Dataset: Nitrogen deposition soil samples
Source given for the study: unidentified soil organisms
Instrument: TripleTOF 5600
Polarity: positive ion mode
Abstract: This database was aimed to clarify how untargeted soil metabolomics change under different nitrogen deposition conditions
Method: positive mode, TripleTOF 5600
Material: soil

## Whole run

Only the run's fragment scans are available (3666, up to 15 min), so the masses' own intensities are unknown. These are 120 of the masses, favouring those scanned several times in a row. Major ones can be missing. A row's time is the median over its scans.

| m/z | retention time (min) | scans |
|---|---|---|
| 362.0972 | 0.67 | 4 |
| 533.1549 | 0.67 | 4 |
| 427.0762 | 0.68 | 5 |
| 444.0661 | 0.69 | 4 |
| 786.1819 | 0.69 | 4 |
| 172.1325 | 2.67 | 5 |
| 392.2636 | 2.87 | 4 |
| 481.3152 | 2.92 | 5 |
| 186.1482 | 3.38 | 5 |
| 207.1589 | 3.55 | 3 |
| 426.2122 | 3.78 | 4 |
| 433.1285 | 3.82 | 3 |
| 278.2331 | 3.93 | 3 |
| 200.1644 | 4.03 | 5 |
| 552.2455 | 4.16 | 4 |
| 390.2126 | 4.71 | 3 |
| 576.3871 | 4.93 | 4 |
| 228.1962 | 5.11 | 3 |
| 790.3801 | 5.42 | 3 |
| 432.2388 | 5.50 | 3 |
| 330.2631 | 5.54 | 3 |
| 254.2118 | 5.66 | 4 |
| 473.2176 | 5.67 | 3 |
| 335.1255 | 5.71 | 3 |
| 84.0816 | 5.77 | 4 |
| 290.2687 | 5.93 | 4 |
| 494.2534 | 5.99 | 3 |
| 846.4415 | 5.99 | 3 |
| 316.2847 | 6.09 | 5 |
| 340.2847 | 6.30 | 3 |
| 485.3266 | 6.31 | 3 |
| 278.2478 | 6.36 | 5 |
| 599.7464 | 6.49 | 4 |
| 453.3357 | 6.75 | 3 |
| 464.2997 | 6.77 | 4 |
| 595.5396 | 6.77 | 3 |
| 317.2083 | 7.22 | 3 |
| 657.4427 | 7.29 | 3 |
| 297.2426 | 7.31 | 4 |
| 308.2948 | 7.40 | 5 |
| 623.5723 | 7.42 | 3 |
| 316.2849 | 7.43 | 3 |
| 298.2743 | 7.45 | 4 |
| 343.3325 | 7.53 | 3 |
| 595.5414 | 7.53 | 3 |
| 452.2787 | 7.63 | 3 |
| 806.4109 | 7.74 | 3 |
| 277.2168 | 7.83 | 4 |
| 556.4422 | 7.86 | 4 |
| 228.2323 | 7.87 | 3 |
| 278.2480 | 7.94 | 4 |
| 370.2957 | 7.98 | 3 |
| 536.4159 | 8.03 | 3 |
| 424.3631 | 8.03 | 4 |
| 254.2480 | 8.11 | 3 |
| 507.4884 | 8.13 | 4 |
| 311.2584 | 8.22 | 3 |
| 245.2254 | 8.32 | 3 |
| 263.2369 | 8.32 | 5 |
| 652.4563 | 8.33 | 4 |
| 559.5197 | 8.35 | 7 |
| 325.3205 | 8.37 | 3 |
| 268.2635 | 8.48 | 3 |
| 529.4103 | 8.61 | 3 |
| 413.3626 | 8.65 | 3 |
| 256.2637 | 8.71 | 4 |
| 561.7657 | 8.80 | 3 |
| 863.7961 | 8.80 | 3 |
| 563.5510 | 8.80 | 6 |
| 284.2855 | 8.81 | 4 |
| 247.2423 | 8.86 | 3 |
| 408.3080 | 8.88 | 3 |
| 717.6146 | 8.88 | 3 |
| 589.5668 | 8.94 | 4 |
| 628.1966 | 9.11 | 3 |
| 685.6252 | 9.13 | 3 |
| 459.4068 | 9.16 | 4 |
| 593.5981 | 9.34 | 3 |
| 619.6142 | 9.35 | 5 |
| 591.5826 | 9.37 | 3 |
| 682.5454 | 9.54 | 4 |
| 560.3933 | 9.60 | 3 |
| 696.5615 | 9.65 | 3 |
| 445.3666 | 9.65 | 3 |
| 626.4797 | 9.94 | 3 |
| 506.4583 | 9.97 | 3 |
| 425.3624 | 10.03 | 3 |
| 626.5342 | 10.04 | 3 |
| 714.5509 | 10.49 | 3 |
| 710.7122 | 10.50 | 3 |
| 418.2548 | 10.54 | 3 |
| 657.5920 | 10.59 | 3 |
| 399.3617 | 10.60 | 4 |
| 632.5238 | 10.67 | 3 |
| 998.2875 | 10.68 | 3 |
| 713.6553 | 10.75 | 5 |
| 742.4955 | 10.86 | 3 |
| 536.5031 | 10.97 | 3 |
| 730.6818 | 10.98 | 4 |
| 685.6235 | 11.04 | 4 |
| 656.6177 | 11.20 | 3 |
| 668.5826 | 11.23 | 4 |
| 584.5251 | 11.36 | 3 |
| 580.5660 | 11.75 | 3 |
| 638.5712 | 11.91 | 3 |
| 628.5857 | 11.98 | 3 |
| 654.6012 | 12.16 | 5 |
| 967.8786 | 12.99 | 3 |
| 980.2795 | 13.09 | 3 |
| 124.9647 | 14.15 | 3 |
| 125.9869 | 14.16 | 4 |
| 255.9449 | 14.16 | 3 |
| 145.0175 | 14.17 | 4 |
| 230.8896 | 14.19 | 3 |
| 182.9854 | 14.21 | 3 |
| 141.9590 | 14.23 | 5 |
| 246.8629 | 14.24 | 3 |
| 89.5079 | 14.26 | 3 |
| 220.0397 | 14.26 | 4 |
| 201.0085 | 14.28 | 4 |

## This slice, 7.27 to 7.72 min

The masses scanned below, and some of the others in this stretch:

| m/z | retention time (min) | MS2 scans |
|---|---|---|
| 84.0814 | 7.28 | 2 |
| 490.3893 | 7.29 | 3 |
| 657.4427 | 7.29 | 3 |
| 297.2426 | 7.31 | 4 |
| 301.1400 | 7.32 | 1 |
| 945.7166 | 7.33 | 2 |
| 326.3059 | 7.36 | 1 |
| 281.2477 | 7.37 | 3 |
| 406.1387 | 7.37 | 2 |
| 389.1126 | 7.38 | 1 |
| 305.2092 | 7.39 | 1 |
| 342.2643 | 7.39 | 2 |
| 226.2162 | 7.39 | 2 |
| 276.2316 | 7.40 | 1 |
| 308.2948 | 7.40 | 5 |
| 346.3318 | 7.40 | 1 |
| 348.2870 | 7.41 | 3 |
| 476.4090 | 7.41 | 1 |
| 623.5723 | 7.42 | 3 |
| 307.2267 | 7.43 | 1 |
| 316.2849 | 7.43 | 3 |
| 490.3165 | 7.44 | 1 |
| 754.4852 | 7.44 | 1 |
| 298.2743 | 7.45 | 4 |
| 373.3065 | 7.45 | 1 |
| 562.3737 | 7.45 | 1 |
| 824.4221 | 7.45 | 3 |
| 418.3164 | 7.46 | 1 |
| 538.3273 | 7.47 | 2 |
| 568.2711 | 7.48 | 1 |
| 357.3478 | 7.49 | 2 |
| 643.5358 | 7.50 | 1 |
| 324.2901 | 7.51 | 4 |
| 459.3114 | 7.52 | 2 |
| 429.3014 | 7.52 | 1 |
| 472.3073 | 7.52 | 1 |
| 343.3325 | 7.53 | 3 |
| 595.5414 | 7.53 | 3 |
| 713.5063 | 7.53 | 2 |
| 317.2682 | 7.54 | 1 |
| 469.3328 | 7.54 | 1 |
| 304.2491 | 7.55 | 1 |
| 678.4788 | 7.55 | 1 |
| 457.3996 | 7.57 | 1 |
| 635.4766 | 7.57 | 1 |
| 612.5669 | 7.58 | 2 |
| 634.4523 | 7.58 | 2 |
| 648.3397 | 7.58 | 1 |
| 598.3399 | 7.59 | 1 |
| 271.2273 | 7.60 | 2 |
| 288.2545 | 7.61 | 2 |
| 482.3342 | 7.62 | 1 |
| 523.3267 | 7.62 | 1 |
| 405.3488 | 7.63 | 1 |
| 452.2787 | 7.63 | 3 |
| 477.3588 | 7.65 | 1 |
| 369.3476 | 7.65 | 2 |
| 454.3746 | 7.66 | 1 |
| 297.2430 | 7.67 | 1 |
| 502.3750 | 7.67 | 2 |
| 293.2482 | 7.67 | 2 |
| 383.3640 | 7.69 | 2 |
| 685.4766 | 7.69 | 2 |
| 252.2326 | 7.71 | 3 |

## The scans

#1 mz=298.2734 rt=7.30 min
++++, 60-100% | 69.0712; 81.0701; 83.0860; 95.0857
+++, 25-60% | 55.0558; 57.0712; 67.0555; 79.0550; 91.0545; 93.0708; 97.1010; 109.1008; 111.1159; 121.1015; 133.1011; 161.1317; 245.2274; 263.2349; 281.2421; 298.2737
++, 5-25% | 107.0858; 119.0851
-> Ion formula C18H36NO2+; adduct and structure open.

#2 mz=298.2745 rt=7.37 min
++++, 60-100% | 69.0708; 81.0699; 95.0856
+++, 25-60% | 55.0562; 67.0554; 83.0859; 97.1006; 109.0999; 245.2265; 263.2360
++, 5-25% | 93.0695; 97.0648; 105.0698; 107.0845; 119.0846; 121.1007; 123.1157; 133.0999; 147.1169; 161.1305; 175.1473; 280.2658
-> Ion formula C18H36NO2+; adduct and structure open.

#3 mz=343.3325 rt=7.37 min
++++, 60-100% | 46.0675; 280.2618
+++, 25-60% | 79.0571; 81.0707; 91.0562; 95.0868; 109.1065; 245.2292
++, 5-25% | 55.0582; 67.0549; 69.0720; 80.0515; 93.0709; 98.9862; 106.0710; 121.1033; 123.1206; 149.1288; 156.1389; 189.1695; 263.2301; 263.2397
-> Ion formula C20H43N2O2+; adduct and structure open. This ion alone may not settle the call. Some main peaks are unassigned, so the spectrum may be mixed.

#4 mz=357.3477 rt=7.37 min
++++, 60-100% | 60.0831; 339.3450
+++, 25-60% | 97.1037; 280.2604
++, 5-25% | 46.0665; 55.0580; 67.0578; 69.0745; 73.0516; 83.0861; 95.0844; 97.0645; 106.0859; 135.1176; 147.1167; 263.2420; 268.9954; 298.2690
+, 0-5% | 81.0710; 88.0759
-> Small ions: 147.1167 C11H15+, 135.1176 C10H15+, 106.0859 C4H12NO2+, 83.0861 C6H11+. No formula scored well. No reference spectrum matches.

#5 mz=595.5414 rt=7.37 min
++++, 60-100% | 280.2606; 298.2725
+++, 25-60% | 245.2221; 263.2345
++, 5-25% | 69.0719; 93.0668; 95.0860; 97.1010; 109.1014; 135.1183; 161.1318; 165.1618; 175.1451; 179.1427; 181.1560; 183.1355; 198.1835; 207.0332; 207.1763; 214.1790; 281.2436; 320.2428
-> Peaks explained: 298.2725 C18H36NO2+, 263.2345 C13H31N2O3+, 245.2221 C13H29N2O2+, 214.1790 C12H24NO2+, 161.1318 C12H17+, 109.1014 C8H13+. Ion formula C36H71N2O4+; adduct and structure open.

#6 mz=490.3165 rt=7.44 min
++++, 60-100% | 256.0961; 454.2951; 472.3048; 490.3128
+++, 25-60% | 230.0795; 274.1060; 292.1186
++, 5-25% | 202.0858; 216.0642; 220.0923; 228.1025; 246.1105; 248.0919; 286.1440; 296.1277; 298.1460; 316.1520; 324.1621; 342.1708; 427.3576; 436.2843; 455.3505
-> Fragment formulas: 472.3048 C28H42NO5+, 454.2951 C28H40NO4+, 256.0961 C15H14NO3+. C28H43NO6, [M+H]+: C1CC(=O)CC(O)C1(O)c1cn(C)c(=O)c(C2CCC(C)C(C(C)=CC(C)CC(C)CC)O2)c1O or an isomer (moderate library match).

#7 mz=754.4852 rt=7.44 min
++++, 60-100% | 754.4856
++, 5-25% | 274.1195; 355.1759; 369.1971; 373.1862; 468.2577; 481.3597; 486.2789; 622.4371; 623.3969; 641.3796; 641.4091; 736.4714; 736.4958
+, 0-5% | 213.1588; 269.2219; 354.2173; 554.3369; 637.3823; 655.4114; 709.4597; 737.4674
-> Neutral losses: H2O to 736.4714. Formula candidates: C39H68N3O11+, score 0.23. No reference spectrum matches.

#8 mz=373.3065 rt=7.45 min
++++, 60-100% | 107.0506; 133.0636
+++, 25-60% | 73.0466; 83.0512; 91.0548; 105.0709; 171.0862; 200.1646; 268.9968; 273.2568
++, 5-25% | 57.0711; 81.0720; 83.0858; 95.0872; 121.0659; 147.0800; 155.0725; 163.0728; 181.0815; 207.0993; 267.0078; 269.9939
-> Small ions: 121.0659 C8H9O+, 105.0709 C8H9+, 91.0548 C7H7+, 83.0858 C6H11+, 57.0711 C4H9+. No formula scored well. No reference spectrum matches.

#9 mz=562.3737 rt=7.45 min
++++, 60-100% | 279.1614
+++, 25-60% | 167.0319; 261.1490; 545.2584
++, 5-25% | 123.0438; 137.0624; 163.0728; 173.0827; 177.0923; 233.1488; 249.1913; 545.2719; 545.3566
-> Ion formula C32H52NO7+; adduct and structure open. This ion alone may not settle the call.

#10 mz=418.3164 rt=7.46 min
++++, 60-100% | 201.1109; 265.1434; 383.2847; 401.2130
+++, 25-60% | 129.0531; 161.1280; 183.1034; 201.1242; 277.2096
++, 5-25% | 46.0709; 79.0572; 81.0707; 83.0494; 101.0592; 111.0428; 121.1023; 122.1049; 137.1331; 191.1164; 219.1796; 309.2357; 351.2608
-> Tentative composition C22H44NO6+. Some main peaks are unassigned, so the spectrum may be mixed.

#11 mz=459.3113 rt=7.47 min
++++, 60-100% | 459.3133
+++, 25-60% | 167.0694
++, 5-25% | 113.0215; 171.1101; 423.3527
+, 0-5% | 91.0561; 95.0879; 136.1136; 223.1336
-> C28H43O5+; most likely C28H42O5 as [M+H]+. No structure assigned. This scan alone may not settle the call.
Ranked candidates for C28H42O5 [M+H]+:
  C=C1CCC2C(C)(CC(O)C=C(C)C)C(O)CCC2(C)C1Cc1c(OC)oc(C)c(C)c1=O (6%)
  candelalide C, C=C1CCC2C3(C)CCC(C(C)(C)O)OC3CCC2(C)C1Cc1c(OC)oc(C)c(C)c1=O (5%)
  something else (89%)

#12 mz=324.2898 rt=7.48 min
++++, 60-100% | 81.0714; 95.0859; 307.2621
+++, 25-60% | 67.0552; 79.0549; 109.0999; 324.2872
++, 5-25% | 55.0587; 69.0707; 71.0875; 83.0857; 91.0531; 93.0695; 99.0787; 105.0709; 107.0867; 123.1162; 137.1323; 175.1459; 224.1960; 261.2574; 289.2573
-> Neutral losses: NH3 to 307.2621. C20H38NO2+; most likely C20H34O2 as [M+NH4]+. No structure assigned.

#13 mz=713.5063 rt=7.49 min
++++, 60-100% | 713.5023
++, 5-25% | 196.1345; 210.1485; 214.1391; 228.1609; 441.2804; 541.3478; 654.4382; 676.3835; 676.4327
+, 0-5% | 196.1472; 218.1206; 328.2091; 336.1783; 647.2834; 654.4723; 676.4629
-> Assigned ions: 541.3478 C28H49N2O8+, 196.1345 C11H18NO2+. Tentative composition C37H69N4O9+.

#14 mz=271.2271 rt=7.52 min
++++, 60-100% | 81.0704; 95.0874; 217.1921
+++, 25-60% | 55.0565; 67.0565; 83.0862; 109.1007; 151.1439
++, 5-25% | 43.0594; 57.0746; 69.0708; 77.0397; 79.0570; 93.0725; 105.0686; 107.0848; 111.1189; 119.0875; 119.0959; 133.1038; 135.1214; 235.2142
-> Tentative composition C16H31O3+. Some main peaks are unassigned, so the spectrum may be mixed.

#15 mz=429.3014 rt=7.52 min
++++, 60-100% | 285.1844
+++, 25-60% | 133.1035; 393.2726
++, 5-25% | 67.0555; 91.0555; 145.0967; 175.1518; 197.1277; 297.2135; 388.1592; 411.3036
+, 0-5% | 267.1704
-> Small ions: 145.0967 C6H13N2O2+, 91.0555 C7H7+. No formula scored well. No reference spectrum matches.

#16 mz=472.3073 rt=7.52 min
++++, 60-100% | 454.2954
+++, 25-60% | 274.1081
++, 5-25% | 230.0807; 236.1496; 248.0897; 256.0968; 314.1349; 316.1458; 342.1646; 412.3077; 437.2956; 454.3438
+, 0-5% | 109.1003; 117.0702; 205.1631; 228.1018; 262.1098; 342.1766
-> Comes out with scan 6, and together they fit one molecule, C28H43NO6, as [M+H]+ there and [M+H-H2O]+ here. The ion is then C28H42NO5+.

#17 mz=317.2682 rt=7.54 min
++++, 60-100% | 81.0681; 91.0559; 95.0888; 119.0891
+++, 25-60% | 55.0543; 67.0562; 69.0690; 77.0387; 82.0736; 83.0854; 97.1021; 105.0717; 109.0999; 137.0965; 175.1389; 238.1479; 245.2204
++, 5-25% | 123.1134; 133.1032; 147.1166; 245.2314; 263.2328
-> C18H37O4+; most likely C18H36O4 as [M+H]+. No structure assigned.

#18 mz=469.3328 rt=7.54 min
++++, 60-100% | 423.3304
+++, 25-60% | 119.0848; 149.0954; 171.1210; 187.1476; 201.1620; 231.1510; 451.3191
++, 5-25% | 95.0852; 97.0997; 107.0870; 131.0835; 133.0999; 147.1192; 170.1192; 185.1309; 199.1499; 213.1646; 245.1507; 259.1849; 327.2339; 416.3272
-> Small ions: 95.0852 C7H11+. No formula scored well. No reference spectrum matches.

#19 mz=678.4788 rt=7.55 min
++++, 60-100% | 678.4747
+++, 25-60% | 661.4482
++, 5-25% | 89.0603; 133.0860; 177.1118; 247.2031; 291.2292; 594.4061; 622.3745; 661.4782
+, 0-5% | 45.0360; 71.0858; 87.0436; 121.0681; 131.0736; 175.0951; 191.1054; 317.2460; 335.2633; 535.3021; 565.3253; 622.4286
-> Ion formula C35H68NO11+; adduct and structure open.

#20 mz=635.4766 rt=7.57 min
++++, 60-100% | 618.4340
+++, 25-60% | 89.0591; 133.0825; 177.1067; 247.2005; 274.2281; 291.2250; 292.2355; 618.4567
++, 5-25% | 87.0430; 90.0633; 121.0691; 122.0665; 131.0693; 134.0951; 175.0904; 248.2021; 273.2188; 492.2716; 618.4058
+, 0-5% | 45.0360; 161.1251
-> Small ions: 89.0591 C4H9O2+, 87.0430 C4H7O2+. No formula scored well. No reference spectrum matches.

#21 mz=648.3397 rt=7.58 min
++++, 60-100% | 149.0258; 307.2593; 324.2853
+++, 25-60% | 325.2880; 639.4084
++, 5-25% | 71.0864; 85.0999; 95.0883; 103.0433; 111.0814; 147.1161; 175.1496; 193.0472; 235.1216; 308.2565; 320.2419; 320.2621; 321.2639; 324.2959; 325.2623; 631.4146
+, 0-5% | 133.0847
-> Small ions: 111.0814 C7H11O+, 71.0864 C5H11+. No formula scored well. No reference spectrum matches.

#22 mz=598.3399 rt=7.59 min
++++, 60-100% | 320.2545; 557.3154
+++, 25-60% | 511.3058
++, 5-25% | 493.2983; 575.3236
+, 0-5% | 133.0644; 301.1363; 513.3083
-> Formula candidates: C31H52NO8S+, score 0.15. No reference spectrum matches.

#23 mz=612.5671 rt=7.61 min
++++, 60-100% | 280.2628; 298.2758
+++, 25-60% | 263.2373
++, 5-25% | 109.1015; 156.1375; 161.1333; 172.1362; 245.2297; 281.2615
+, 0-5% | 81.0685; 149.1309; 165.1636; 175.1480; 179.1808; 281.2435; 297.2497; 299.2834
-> Ion formula C36H74N3O4+; adduct and structure open. This ion alone may not settle the call.

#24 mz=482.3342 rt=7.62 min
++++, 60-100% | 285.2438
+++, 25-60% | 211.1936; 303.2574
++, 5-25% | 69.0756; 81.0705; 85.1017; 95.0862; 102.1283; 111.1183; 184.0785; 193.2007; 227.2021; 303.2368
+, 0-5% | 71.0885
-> Small ions: 102.1283 C6H16N+, 95.0862 C7H11+, 85.1017 C6H13+, 81.0705 C6H9+. No formula scored well. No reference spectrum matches.

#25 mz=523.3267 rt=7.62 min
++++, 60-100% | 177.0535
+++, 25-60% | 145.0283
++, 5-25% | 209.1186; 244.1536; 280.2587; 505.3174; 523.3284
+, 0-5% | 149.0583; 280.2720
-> Ion formula C29H47O8+; adduct and structure open. Class: Cinnamic acids and derivatives.
Ranked candidates for C29H46O8 [M+H]+:
  COc1cc(C=CC(=O)OCCCCCCCCCCCCCCCC(=O)OC(CO)CO)ccc1O (15%)
  COc1cc(C=CC(=O)OCCCCCCCCCCCCCCCC(=O)OCC(O)CO)ccc1O (in silico) (6%)
  something else (79%)

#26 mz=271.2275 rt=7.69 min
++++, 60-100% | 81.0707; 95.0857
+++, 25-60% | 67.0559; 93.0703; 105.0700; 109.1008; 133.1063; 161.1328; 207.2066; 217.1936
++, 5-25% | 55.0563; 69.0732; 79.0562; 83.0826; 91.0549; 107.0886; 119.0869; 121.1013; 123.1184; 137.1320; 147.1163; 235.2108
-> Peaks explained: 217.1936 C16H25+, 109.1008 C8H13+, 105.0700 C8H9+, 95.0857 C7H11+, 93.0703 C7H9+, 81.0707 C6H9+. Ion formula C16H31O3+; adduct and structure open.

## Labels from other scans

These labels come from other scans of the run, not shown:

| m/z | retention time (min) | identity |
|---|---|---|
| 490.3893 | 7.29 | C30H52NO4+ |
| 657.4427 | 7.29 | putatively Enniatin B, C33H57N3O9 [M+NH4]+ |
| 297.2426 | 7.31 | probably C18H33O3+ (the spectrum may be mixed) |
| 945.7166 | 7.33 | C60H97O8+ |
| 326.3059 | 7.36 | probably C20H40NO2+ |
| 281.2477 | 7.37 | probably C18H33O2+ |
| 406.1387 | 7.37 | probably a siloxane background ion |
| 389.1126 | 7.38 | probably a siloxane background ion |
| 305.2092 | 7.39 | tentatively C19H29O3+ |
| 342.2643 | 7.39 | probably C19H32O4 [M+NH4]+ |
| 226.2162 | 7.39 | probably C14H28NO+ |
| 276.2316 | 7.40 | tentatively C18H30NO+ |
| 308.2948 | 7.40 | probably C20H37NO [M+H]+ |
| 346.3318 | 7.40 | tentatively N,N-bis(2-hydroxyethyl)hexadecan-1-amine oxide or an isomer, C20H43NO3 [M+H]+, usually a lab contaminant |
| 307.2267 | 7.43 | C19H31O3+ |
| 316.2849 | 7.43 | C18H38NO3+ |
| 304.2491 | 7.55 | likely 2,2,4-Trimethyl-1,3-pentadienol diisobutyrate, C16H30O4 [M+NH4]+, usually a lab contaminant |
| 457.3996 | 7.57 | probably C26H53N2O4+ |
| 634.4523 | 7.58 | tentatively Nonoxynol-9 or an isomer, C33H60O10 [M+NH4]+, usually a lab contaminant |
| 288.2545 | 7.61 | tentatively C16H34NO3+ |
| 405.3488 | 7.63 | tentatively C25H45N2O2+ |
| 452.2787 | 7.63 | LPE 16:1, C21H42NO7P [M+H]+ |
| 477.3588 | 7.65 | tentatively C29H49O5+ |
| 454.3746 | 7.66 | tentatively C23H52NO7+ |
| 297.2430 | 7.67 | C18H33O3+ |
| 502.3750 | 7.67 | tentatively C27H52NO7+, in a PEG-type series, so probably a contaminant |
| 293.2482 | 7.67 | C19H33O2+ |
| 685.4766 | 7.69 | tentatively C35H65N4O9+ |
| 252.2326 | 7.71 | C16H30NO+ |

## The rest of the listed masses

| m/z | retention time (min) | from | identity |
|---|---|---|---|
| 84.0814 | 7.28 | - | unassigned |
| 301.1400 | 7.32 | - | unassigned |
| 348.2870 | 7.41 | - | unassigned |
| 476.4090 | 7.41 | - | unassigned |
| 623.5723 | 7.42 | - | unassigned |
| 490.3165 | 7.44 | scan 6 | tentatively CCC(C)CC(C)C=C(C)C1OC(c2c(O)c(C3(O)CCC(=O)CC3O)cn(C)c2=O)CCC1C or an isomer, C28H43NO6 [M+H]+ |
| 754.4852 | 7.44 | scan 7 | unassigned |
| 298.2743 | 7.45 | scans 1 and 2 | C18H36NO2+ |
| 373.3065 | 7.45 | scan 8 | unassigned |
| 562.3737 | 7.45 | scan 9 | probably C32H52NO7+ |
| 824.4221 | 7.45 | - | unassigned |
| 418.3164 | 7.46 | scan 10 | tentatively C22H44NO6+ (the spectrum may be mixed) |
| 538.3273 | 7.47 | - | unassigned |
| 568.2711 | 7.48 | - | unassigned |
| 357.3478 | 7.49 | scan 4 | unassigned |
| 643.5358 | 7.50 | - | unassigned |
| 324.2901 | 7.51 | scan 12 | probably C20H34O2 [M+NH4]+ |
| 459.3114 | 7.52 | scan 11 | probably C28H42O5 [M+H]+ |
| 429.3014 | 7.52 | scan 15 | unassigned |
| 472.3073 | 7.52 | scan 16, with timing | probably [M+H-H2O]+ of the molecule that gives 490.3165 (C28H43NO6) |
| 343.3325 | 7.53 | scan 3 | probably C20H43N2O2+ (the spectrum may be mixed) |
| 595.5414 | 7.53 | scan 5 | C36H71N2O4+ |
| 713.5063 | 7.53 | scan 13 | tentatively C37H69N4O9+ |
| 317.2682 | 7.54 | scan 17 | probably C18H36O4 [M+H]+ |
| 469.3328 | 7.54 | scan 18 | unassigned |
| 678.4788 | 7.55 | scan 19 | C35H68NO11+ |
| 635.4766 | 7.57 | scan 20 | unassigned |
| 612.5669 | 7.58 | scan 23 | probably C36H74N3O4+ |
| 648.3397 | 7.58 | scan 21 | unassigned |
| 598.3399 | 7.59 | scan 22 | unassigned |
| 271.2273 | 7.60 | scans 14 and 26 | tentatively C16H31O3+ (the spectrum may be mixed) |
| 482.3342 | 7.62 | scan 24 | unassigned |
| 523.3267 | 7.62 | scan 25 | C29H47O8+ |
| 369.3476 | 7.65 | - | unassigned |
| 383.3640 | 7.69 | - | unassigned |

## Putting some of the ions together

- At 7.44 min, 2 masses probably come from one molecule, tentatively CCC(C)CC(C)C=C(C)C1OC(c2c(O)c(C3(O)CCC(=O)CC3O)cn(C)c2=O)CCC1C or an isomer (C28H43NO6): 490.3165 [M+H]+ and 472.3073 [M+H-H2O]+.